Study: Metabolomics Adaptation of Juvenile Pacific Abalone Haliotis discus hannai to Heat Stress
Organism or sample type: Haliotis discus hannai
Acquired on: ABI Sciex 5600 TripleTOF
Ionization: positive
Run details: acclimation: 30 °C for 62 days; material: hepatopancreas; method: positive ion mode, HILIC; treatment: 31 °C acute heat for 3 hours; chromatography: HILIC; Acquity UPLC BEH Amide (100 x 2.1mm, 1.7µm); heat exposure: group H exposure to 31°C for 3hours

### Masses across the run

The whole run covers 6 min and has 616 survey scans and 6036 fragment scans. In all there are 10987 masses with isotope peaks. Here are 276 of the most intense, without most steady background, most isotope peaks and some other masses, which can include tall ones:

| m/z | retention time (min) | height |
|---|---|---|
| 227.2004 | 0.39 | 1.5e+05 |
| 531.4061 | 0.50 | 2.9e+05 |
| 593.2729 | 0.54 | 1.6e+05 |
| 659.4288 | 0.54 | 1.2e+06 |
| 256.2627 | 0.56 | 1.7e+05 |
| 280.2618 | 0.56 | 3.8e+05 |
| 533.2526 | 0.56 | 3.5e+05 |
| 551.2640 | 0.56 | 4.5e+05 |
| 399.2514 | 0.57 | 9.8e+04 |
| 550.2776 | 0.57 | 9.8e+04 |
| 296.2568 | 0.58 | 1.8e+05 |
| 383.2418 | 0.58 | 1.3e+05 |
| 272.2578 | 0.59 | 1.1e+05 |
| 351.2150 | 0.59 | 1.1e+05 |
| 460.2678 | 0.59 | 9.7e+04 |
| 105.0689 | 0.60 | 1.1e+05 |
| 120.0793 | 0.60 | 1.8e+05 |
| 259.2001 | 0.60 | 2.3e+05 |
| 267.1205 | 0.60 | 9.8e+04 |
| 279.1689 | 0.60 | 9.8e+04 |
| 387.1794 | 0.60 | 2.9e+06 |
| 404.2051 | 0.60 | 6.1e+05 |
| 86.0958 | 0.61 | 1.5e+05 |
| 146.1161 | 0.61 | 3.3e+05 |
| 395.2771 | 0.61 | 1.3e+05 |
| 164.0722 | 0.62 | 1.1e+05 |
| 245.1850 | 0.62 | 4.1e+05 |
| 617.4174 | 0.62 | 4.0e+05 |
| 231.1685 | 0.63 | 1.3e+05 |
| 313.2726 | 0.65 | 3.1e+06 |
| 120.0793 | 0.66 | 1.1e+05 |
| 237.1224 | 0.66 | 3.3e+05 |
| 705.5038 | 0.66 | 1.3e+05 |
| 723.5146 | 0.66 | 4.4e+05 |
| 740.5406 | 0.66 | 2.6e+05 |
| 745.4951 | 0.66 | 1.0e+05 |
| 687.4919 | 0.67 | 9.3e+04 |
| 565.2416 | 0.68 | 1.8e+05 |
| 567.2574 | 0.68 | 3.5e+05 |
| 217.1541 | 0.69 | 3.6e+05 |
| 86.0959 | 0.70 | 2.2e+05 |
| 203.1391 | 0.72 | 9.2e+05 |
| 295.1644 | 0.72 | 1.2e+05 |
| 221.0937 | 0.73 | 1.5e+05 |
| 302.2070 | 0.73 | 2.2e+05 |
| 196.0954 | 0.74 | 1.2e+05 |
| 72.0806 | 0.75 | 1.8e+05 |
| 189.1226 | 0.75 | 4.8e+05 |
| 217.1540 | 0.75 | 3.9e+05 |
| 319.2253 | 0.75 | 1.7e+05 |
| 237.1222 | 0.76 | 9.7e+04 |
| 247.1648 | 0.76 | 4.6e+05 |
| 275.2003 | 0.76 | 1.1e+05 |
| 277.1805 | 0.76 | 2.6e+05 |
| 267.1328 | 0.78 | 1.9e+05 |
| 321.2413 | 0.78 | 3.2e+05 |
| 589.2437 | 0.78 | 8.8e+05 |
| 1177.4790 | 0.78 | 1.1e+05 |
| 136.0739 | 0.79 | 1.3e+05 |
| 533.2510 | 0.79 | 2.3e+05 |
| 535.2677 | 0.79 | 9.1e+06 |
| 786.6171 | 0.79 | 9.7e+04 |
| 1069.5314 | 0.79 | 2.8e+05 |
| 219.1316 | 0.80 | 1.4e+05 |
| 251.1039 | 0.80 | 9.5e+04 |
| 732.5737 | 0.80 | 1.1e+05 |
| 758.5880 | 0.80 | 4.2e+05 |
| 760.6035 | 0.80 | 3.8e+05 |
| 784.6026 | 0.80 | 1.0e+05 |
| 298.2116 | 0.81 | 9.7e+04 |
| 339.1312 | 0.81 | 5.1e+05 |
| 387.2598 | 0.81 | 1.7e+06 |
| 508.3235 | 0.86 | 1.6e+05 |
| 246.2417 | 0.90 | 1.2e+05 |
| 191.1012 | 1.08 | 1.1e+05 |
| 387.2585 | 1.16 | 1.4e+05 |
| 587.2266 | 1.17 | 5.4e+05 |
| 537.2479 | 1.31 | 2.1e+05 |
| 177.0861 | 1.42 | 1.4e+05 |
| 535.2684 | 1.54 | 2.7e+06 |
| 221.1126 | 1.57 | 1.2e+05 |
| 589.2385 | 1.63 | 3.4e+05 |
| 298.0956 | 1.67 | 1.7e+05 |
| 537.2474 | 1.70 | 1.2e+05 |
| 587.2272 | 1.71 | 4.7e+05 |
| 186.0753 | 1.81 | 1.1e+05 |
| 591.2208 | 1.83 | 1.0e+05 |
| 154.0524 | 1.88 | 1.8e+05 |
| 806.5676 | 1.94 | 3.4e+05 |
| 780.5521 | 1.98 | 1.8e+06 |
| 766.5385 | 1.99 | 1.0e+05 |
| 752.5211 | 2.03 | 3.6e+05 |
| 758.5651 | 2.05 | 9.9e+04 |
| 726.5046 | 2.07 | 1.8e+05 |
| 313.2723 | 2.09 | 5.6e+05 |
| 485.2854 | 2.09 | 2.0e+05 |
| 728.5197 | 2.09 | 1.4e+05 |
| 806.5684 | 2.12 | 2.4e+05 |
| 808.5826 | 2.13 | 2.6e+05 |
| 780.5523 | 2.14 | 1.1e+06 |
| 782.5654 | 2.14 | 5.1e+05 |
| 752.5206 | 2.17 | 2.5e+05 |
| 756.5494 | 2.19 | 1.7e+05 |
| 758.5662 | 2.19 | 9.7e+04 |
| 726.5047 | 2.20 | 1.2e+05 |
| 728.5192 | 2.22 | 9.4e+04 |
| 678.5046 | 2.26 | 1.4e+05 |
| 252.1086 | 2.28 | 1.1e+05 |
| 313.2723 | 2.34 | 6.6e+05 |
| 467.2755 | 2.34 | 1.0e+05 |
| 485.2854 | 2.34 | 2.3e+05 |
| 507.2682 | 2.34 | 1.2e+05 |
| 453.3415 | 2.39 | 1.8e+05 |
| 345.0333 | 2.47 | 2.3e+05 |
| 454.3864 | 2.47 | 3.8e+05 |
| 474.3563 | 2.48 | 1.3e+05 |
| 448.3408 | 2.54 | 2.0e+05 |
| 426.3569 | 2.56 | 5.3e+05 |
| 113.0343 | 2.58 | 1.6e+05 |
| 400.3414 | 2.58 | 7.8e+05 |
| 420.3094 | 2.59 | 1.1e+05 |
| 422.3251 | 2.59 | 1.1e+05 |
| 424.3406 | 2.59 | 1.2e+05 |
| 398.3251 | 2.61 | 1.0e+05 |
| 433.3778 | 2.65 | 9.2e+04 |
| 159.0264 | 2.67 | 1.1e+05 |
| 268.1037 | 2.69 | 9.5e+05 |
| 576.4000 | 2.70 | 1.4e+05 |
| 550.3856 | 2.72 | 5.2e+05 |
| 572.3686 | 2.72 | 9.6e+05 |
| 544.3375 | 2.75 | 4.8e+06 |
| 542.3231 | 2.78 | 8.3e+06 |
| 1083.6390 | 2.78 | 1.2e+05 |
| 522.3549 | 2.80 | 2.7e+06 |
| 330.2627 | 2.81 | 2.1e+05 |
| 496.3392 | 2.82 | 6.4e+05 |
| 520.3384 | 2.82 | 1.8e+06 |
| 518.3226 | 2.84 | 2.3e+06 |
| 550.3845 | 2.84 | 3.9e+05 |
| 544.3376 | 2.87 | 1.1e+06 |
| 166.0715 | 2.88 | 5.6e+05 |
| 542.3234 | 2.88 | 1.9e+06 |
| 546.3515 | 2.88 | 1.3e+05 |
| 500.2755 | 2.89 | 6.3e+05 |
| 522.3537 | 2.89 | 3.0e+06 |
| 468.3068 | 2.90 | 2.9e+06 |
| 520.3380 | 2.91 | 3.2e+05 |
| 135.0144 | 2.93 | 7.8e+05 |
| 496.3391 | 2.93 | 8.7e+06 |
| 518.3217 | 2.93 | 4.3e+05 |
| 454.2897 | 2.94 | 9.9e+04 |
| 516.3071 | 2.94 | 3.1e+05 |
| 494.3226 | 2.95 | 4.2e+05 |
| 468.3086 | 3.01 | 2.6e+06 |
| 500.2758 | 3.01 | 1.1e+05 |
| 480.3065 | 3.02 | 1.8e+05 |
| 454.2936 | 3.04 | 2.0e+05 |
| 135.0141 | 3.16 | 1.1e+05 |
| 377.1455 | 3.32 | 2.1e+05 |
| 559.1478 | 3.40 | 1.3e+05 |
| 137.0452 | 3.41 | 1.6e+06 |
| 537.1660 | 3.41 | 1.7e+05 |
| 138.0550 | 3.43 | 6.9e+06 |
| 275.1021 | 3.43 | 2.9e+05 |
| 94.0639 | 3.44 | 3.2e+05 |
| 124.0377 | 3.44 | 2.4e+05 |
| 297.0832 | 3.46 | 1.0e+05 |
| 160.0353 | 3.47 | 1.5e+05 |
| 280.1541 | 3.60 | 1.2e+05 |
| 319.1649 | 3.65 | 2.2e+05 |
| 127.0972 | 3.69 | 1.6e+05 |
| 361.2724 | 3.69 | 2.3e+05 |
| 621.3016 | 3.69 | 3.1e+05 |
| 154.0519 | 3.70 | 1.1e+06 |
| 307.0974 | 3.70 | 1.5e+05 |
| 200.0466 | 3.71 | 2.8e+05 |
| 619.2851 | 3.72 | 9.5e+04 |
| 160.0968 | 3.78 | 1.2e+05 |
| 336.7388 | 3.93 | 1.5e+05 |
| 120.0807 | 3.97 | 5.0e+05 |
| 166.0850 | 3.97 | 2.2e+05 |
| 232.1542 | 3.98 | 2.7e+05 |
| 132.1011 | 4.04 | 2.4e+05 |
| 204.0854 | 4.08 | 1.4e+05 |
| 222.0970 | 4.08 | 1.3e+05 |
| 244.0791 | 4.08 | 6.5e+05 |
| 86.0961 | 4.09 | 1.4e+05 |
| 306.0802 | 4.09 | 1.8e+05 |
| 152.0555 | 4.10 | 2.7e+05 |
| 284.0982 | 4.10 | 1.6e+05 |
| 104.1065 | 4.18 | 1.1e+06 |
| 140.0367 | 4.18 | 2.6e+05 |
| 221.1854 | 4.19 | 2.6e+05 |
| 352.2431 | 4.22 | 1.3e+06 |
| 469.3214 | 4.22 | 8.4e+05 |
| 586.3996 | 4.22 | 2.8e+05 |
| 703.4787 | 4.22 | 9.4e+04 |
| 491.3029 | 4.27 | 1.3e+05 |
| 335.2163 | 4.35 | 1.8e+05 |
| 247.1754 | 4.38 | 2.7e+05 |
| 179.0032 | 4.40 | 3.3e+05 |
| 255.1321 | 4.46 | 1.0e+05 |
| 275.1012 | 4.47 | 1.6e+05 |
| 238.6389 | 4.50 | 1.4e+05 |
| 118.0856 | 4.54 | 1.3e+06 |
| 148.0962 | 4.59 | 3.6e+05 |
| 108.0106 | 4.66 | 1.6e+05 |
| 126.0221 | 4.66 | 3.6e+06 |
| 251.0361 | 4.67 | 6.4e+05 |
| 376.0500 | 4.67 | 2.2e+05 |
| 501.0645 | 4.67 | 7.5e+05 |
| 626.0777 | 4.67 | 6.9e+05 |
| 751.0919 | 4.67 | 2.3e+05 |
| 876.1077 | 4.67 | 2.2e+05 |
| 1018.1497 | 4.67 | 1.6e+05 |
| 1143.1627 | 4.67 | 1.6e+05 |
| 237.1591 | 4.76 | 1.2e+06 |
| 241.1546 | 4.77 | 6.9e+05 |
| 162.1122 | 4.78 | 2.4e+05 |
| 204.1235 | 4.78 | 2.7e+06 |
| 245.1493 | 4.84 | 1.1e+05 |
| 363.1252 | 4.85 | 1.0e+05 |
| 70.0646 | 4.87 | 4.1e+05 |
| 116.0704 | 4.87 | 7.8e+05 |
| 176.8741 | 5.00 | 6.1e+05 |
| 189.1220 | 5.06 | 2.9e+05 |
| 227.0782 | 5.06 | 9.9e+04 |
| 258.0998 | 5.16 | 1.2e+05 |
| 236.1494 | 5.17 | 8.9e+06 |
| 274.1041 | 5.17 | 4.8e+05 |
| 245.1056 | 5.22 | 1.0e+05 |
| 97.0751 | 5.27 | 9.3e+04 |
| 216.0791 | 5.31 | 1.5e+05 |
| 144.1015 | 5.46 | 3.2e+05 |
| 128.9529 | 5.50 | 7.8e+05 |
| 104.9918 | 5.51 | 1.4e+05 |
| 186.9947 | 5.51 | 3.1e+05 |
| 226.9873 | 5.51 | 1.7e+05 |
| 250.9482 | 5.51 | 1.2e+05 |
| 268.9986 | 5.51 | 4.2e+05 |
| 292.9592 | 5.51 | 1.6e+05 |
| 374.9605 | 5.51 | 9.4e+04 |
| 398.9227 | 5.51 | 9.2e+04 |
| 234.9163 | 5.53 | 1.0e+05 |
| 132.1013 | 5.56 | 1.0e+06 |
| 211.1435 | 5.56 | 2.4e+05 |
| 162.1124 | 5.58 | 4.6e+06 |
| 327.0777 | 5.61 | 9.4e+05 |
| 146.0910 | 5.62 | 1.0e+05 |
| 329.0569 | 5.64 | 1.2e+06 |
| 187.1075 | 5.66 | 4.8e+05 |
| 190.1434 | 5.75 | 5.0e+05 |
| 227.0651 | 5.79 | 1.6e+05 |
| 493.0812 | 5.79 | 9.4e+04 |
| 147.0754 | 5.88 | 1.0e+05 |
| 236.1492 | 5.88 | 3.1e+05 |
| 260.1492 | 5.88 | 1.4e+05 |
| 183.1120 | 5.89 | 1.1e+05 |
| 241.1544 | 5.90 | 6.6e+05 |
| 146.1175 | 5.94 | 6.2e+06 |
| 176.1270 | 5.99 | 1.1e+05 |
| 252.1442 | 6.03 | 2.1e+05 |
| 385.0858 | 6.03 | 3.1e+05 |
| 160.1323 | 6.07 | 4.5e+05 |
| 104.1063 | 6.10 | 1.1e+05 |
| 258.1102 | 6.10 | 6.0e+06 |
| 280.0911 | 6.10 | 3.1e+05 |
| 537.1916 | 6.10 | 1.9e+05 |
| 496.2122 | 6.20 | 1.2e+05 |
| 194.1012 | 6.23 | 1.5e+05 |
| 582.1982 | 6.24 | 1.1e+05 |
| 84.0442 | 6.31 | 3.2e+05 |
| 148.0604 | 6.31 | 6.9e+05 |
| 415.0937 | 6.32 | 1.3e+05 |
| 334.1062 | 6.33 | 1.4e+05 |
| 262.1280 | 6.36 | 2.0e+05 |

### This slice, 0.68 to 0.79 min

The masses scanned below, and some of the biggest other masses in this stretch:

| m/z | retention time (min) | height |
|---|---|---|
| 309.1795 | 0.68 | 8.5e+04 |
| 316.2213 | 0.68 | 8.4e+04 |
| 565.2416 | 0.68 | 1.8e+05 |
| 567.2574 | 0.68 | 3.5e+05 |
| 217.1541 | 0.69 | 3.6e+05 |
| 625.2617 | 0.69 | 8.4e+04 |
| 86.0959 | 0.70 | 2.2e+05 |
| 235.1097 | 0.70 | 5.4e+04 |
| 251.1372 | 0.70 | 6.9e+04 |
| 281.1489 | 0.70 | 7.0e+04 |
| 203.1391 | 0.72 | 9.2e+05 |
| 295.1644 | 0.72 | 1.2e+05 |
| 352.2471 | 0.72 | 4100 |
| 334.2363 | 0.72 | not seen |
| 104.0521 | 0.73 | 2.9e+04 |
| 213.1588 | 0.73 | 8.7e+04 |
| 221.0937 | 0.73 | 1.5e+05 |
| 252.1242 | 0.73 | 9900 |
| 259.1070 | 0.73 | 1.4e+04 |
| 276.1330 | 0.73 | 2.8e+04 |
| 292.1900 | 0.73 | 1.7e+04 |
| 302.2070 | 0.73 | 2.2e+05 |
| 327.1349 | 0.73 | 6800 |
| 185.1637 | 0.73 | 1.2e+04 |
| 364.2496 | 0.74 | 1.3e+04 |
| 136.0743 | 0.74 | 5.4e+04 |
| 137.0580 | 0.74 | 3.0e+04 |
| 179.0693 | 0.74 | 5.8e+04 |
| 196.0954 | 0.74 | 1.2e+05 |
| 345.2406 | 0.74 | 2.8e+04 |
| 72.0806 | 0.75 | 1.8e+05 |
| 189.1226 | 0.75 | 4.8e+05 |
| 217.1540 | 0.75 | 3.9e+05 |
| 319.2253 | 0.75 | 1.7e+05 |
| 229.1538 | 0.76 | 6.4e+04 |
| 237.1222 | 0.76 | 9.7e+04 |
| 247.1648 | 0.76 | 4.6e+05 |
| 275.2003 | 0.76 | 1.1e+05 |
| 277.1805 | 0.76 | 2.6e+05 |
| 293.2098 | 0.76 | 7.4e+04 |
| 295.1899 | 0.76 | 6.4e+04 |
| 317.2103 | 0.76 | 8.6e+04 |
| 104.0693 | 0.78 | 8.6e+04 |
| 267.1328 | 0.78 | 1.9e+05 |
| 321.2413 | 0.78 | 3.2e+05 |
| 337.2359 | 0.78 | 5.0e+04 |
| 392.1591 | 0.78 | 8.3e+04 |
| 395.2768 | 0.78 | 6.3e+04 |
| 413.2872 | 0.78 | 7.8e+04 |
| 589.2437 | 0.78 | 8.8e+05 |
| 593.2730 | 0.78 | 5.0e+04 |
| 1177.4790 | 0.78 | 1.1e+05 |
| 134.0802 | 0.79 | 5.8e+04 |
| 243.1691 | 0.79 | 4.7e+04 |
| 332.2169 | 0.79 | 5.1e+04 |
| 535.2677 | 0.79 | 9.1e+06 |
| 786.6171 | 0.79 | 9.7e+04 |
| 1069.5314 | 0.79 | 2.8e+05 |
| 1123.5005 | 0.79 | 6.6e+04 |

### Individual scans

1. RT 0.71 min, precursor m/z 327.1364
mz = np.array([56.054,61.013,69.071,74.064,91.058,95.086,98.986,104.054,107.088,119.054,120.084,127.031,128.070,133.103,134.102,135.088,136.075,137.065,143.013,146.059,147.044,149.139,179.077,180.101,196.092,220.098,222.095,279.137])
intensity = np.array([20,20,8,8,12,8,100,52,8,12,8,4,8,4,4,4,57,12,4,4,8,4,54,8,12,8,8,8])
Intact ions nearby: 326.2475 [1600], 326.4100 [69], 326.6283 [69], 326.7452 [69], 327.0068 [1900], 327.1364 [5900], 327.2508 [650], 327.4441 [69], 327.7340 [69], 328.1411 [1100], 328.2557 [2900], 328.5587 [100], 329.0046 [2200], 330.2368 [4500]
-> By mass alone: 107.088 C8H11+, 95.086 C7H11+, 69.071 C5H9+.

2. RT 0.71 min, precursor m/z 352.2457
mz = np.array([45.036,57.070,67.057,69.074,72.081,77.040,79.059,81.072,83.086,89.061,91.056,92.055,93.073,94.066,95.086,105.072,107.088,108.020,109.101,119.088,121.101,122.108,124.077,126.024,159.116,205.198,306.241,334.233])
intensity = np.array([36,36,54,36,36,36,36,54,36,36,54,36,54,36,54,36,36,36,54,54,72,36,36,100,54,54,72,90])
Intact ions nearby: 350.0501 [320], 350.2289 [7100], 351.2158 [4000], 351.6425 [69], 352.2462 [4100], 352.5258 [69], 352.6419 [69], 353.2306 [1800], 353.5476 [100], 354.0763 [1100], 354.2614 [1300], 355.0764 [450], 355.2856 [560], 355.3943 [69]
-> By mass alone: 107.088 C8H11+, 105.072 C8H9+, 95.086 C7H11+, 89.061 C4H9O2+, 83.086 C6H11+, 81.072 C6H9+, 72.081 C4H10N+, 57.070 C4H9+.

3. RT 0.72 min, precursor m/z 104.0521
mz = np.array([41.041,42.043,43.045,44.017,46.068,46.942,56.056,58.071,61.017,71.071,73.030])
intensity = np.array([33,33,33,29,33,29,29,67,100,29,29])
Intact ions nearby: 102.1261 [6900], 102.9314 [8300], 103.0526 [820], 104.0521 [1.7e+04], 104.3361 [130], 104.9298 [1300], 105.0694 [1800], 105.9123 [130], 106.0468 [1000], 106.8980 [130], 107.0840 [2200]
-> Best ion formula, uncertain: C4H10NS+. Possibly formed in the source. Some main peaks are unassigned, so the spectrum may be mixed.

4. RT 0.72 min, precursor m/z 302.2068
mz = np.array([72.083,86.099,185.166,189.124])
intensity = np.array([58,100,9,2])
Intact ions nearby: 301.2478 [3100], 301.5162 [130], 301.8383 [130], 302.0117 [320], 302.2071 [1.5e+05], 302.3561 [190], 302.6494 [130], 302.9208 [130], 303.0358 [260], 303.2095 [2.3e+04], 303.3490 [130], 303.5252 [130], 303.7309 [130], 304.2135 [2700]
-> Tentatively Ile-Val-Ala, CCC(C)C(N)C(=O)NC(C(=O)NC(C)C(=O)O)C(C)C or a related isomer (C14H27N3O4, [M+H]+).
Chance of each structure for C14H27N3O4 [M+H]+:
- Ile-Val-Ala, CCC(C)C(N)C(=O)NC(C(=O)NC(C)C(=O)O)C(C)C, p=24%
- Val-Ile-Ala, CCC(C)C(NC(=O)C(N)C(C)C)C(=O)NC(C)C(=O)O, p=4%
- Leu-Val-Ala, CC(C)CC(N)C(=O)NC(C(=O)NC(C)C(=O)O)C(C)C, p=3%
- other, p=69%
Assigned peaks:
- 72.083 = C4H10N+
- 86.099 = C5H12N+
- 185.166 = C10H21N2O+

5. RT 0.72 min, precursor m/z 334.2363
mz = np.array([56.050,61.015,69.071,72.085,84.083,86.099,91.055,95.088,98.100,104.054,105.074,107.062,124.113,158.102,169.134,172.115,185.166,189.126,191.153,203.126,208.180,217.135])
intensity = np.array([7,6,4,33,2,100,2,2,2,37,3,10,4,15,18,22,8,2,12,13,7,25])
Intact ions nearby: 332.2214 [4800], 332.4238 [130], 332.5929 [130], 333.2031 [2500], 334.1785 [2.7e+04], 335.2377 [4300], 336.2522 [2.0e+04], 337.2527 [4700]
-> Best ion formula, uncertain: C20H32NO3+. Some main peaks are unassigned, so the spectrum may be mixed.

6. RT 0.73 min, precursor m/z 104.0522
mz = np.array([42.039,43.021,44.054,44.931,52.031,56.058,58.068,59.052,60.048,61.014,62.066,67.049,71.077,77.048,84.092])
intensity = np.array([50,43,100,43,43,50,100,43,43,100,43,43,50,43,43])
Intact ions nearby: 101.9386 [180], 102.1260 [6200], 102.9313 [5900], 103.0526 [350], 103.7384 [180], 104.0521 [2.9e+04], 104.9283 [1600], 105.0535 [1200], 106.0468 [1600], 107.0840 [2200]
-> Composition C4H10NS+; not identified further. Possibly formed in the source. Some main peaks are unassigned, so the spectrum may be mixed.

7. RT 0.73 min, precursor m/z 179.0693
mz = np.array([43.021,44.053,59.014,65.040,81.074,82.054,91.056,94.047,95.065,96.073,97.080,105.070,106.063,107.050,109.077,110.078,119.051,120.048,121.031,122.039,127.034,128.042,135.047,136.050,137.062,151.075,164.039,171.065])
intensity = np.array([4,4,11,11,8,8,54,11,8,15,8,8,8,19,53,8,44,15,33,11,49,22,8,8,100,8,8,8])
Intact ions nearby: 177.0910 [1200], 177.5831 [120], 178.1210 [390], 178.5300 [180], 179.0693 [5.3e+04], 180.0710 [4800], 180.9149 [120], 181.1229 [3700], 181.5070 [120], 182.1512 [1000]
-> Best ion formula, uncertain: C10H11O3+.
Chance of each structure for C10H10O3 [M+H]+:
- 4-Acetylphenyl acetate, CC(=O)Oc1ccc(C(C)=O)cc1, p=10%
- other, p=90%
Assigned peaks:
- 59.014 = C2H3O2+
- 65.040 = C5H5+
- 91.056 = C7H7+ loss of C3H4O3
- 105.070 = C8H9+ loss of C2H2O3
- 107.050 = C7H7O+ loss of C3H4O2
- 119.051 = C8H7O+ loss of C2H4O2
- 121.031 = C7H5O2+ loss of C3H6O
- 137.062 = C8H9O2+ loss of C2H2O
- 151.075 = C9H11O2+ loss of CO

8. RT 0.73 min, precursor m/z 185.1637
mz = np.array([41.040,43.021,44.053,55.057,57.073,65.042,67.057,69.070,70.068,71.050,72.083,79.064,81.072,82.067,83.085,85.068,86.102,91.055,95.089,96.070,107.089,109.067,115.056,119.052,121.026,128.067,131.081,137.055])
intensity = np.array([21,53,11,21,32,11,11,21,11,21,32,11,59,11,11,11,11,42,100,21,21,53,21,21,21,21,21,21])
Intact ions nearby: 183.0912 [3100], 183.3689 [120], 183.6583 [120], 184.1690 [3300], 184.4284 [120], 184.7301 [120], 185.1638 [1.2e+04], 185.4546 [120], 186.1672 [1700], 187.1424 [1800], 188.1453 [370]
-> By mass alone: 69.070 C5H9+.

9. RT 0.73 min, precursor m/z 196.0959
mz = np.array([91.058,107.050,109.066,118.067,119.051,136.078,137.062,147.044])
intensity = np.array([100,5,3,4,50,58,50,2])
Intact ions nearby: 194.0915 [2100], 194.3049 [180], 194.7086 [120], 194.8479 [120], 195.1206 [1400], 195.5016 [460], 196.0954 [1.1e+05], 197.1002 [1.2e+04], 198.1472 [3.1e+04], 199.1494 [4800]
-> Composition C10H14NO3+; not identified further.
Assigned peaks:
- 107.050 = C7H7O+ loss of C3H7NO2
- 119.051 = C8H7O+ loss of C2H7NO2
- 136.078 = C8H10NO+ loss of C2H4O2
- 137.062 = C8H9O2+ loss of C2H5NO

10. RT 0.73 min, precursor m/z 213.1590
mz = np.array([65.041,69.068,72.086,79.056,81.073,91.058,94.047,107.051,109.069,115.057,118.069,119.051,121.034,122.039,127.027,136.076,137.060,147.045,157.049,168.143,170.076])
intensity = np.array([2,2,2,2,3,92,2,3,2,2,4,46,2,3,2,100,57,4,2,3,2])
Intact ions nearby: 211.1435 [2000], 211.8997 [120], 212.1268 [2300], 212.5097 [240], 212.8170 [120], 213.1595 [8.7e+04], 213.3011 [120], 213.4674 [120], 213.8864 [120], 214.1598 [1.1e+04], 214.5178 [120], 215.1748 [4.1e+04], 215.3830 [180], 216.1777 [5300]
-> Best ion formula, uncertain: C11H21N2O2+. Some main peaks are unassigned, so the spectrum may be mixed.

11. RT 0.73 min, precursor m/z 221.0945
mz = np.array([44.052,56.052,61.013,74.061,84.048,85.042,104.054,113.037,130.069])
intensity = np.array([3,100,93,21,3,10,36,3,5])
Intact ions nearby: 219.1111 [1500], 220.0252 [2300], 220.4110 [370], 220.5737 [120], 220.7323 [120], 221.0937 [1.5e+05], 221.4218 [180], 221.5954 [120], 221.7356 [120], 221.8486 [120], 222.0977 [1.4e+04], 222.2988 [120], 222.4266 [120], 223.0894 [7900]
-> Best ion formula, uncertain: C8H17N2O3S+. The call may need more than this one scan. Some main peaks are unassigned, so the spectrum may be mixed.

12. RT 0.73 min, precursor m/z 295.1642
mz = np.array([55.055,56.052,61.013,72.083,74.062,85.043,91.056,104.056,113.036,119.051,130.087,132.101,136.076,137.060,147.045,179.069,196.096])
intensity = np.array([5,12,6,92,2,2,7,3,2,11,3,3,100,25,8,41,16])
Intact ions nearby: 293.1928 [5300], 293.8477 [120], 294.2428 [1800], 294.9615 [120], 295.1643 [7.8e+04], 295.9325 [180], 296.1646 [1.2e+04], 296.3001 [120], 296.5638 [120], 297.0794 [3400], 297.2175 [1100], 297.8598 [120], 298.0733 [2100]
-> Tentatively COC(=O)C(Cc1ccc(O)cc1)NC(=O)C(N)C(C)C or a related isomer (C15H22N2O4, [M+H]+). Likely class: Carboxylic acids and derivatives.
Assigned peaks:
- 55.055 = C4H7+
- 72.083 = C4H10N+
- 91.056 = C7H7+
- 119.051 = C8H7O+
- 136.076 = C8H10NO+
- 137.060 = C8H9O2+
- 147.045 = C9H7O2+

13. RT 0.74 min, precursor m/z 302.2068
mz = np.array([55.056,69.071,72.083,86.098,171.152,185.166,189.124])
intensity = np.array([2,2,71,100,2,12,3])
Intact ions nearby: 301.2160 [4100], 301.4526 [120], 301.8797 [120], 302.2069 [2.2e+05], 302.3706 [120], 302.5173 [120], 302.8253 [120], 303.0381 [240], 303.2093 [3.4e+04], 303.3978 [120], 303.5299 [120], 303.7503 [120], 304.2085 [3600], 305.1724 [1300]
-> Tentatively Ile-Val-Ala, CCC(C)C(N)C(=O)NC(C(=O)NC(C)C(=O)O)C(C)C or a related isomer (C14H27N3O4, [M+H]+).
Chance of each structure for C14H27N3O4 [M+H]+:
- Ile-Val-Ala, CCC(C)C(N)C(=O)NC(C(=O)NC(C)C(=O)O)C(C)C, p=24%
- Val-Ile-Ala, CCC(C)C(NC(=O)C(N)C(C)C)C(=O)NC(C)C(=O)O, p=4%
- Leu-Val-Ala, CC(C)CC(N)C(=O)NC(C(=O)NC(C)C(=O)O)C(C)C, p=3%
- other, p=69%
Assigned peaks:
- 72.083 = C4H10N+
- 86.098 = C5H12N+
- 185.166 = C10H21N2O+

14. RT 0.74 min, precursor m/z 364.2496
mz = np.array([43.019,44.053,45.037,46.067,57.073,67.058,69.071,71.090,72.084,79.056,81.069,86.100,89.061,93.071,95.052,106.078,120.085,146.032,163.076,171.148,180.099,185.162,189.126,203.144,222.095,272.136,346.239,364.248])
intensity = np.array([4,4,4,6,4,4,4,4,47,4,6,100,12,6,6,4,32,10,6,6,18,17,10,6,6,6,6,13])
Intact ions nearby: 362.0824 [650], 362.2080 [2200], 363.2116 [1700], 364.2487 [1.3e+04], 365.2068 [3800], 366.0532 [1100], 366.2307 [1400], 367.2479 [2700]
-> By mass alone: 93.071 C7H9+, 89.061 C4H9O2+.

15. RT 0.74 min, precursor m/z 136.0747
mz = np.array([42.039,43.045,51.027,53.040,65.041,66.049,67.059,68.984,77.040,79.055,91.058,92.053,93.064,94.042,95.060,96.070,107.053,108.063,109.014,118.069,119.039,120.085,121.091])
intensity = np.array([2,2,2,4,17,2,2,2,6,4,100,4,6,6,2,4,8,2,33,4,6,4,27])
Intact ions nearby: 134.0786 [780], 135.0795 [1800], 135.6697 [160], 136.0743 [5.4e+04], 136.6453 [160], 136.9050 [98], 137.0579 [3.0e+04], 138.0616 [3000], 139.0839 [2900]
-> Composition C8H10NO+; not identified further. Possibly formed in the source. Some main peaks are unassigned, so the spectrum may be mixed.

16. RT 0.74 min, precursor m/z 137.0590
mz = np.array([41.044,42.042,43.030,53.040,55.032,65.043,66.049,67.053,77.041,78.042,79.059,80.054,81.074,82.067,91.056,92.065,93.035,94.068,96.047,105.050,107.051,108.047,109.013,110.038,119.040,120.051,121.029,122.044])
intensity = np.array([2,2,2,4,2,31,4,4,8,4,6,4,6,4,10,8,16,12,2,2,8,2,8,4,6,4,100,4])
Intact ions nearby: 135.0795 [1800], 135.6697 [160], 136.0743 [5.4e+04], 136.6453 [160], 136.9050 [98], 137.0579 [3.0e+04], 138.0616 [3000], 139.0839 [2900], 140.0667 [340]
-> Composition C8H9O2+; not identified further. Possibly formed in the source.
Assigned peaks:
- 53.040 = C4H5+ loss of C4H4O2
- 91.056 = C7H7+ loss of CH2O2
- 93.035 = C6H5O+ loss of C2H4O
- 107.051 = C7H7O+ loss of CH2O
- 121.029 = C7H5O2+ loss of CH4

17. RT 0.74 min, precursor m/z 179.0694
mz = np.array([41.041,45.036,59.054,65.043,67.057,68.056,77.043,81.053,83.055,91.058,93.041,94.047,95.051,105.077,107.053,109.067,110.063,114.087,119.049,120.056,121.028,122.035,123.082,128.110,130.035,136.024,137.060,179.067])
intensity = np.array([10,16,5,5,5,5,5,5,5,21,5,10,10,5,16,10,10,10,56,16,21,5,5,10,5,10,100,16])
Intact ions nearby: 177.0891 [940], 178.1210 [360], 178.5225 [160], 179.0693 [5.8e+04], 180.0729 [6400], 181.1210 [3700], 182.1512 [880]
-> Composition C10H11O3+; not identified further.
Assigned peaks:
- 95.051 = C6H7O+ loss of C4H4O2
- 109.067 = C7H9O+ loss of C3H2O2
- 119.049 = C8H7O+ loss of C2H4O2
- 123.082 = C8H11O+ loss of C2O2
- 137.060 = C8H9O2+ loss of C2H2O

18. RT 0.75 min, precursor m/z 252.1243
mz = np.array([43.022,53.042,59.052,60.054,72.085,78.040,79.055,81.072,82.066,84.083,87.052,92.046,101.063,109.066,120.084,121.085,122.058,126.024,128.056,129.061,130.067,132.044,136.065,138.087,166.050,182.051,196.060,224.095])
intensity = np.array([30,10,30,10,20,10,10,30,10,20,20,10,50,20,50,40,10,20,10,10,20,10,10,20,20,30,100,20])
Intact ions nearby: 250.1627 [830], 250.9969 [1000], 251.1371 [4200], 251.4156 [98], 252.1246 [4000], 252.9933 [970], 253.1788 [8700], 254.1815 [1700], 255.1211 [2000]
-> Best ion formula, uncertain: C13H18NO4+. The call may need more than this one scan. Some main peaks are unassigned, so the spectrum may be mixed.

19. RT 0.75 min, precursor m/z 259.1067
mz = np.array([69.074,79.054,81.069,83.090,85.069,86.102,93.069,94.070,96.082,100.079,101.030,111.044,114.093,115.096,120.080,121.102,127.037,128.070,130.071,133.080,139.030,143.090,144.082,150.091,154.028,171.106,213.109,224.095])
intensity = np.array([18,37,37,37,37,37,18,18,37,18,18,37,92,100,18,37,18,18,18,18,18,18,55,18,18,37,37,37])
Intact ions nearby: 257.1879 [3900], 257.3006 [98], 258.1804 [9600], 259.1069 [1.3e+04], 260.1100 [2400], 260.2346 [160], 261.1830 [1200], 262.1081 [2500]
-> Composition C14H15N2O3+; not identified further. This ion alone may not settle the call. Some main peaks are unassigned, so the spectrum may be mixed.

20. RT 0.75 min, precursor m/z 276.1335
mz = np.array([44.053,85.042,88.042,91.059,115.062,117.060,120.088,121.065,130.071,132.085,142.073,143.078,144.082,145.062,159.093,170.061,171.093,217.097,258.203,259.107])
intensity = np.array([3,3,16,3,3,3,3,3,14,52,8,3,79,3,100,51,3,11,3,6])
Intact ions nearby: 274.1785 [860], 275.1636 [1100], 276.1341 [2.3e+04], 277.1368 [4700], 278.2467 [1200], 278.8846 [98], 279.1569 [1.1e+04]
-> Tentatively tryptophylalanine, CC(NC(=O)C(N)Cc1c[nH]c2ccccc12)C(=O)O or a related isomer (C14H17N3O3, [M+H]+).
Assigned peaks:
- 144.082 = C10H10N+
- 159.093 = C10H11N2+
- 170.061 = C11H8NO+
- 217.097 = C12H13N2O2+ loss of C2H5NO
- 259.107 = C14H15N2O3+ loss of NH3

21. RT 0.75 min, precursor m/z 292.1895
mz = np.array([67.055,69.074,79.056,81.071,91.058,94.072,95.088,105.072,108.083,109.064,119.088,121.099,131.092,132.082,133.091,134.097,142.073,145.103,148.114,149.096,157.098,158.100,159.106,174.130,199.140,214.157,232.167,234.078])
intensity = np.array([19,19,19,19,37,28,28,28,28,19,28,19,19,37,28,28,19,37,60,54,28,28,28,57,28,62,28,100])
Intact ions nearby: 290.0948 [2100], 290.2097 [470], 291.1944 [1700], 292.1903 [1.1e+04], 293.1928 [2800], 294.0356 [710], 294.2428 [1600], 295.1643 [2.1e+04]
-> By mass alone: 145.103 C11H13+, 108.083 C7H10N+, 105.072 C8H9+, 95.088 C7H11+, 81.071 C6H9+, 79.056 C6H7+, 67.055 C5H7+.

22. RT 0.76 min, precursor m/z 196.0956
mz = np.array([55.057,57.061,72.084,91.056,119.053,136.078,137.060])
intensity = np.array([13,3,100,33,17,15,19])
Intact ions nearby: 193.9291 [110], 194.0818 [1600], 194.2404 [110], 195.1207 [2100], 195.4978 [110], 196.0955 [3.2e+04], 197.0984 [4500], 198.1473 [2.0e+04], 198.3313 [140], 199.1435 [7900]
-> Ion C10H14NO3+, likely [M+H]+ of C10H13NO3; structure open. Some main peaks are unassigned, so the spectrum may be mixed.

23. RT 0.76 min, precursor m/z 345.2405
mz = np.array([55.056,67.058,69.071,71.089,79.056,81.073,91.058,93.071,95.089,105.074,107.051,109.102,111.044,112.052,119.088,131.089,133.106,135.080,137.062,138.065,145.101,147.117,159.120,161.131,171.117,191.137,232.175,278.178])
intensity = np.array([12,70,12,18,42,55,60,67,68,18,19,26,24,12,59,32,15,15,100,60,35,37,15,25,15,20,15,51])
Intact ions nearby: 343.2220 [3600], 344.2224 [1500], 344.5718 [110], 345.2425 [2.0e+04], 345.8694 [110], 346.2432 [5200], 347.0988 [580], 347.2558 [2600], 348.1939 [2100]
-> Best ion formula, uncertain: C22H33O3+. The call may need more than this one scan. Some main peaks are unassigned, so the spectrum may be mixed.

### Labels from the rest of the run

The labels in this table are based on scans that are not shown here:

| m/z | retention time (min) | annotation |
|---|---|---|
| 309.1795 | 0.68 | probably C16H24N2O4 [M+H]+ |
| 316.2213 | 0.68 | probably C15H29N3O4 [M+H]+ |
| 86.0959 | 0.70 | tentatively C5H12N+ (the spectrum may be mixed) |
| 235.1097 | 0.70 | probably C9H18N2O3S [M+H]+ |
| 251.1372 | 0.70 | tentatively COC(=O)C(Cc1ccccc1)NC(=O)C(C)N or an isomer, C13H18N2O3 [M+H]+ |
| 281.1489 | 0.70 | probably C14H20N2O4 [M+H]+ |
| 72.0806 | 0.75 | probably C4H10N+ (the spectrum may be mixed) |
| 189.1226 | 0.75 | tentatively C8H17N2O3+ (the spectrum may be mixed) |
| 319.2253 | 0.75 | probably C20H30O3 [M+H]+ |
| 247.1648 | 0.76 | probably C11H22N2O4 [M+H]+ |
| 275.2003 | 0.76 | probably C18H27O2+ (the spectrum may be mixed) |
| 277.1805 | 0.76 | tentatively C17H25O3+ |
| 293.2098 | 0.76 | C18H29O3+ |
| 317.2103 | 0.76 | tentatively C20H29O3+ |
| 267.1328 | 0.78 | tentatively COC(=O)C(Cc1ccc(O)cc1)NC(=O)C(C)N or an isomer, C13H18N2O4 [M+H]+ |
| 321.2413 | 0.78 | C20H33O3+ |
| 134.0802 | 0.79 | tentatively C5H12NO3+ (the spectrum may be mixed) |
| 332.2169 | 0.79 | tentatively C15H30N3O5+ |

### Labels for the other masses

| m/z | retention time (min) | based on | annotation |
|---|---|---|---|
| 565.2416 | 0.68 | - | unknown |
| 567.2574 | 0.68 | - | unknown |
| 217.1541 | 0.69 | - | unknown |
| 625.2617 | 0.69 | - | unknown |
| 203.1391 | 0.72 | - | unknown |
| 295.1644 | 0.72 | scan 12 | tentatively COC(=O)C(Cc1ccc(O)cc1)NC(=O)C(N)C(C)C or an isomer, C15H22N2O4 [M+H]+ |
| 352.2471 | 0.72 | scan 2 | unknown |
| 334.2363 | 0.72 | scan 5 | tentatively C20H32NO3+ (the spectrum may be mixed) (not in the survey scan, so doubtful) |
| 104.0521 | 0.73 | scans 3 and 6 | tentatively C4H10NS+ (the spectrum may be mixed) |
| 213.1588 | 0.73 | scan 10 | tentatively C11H21N2O2+ (the spectrum may be mixed) |
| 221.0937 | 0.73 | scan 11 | tentatively C8H17N2O3S+ (the spectrum may be mixed) |
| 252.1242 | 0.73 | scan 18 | tentatively C13H18NO4+ (the spectrum may be mixed) |
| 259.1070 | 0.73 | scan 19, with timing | probably [M+H-NH3]+ of the molecule that gives 276.1330 (tentatively tryptophylalanine or an isomer) |
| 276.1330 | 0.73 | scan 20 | tentatively tryptophylalanine or an isomer, C14H17N3O3 [M+H]+ |
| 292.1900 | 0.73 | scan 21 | unknown |
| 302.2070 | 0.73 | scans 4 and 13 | tentatively Ile-Val-Ala or an isomer, C14H27N3O4 [M+H]+ |
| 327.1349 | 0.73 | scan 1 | unknown |
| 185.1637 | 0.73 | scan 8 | unknown |
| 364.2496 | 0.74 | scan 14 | unknown |
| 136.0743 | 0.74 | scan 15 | probably C8H10NO+ (the spectrum may be mixed) |
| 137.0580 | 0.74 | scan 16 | C8H9O2+ |
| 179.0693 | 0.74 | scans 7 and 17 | tentatively C10H11O3+ |
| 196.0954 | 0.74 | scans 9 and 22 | probably C10H13NO3 [M+H]+ (the spectrum may be mixed) |
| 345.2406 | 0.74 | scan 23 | tentatively C22H33O3+ (the spectrum may be mixed) |
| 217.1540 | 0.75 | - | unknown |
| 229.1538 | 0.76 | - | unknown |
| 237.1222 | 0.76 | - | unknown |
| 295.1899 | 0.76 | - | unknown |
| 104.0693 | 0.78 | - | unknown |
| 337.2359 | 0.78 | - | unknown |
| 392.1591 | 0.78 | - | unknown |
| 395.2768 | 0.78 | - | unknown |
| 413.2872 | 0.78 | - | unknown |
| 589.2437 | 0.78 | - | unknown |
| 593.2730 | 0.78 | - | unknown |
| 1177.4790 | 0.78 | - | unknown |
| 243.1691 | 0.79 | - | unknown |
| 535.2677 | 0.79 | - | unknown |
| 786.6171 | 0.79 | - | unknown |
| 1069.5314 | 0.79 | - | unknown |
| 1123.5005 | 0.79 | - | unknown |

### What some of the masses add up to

- At 0.73 min, 2 masses probably come from one molecule, tentatively tryptophylalanine or an isomer (C14H17N3O3): 276.1330 [M+H]+ and 259.1070 [M+H-NH3]+.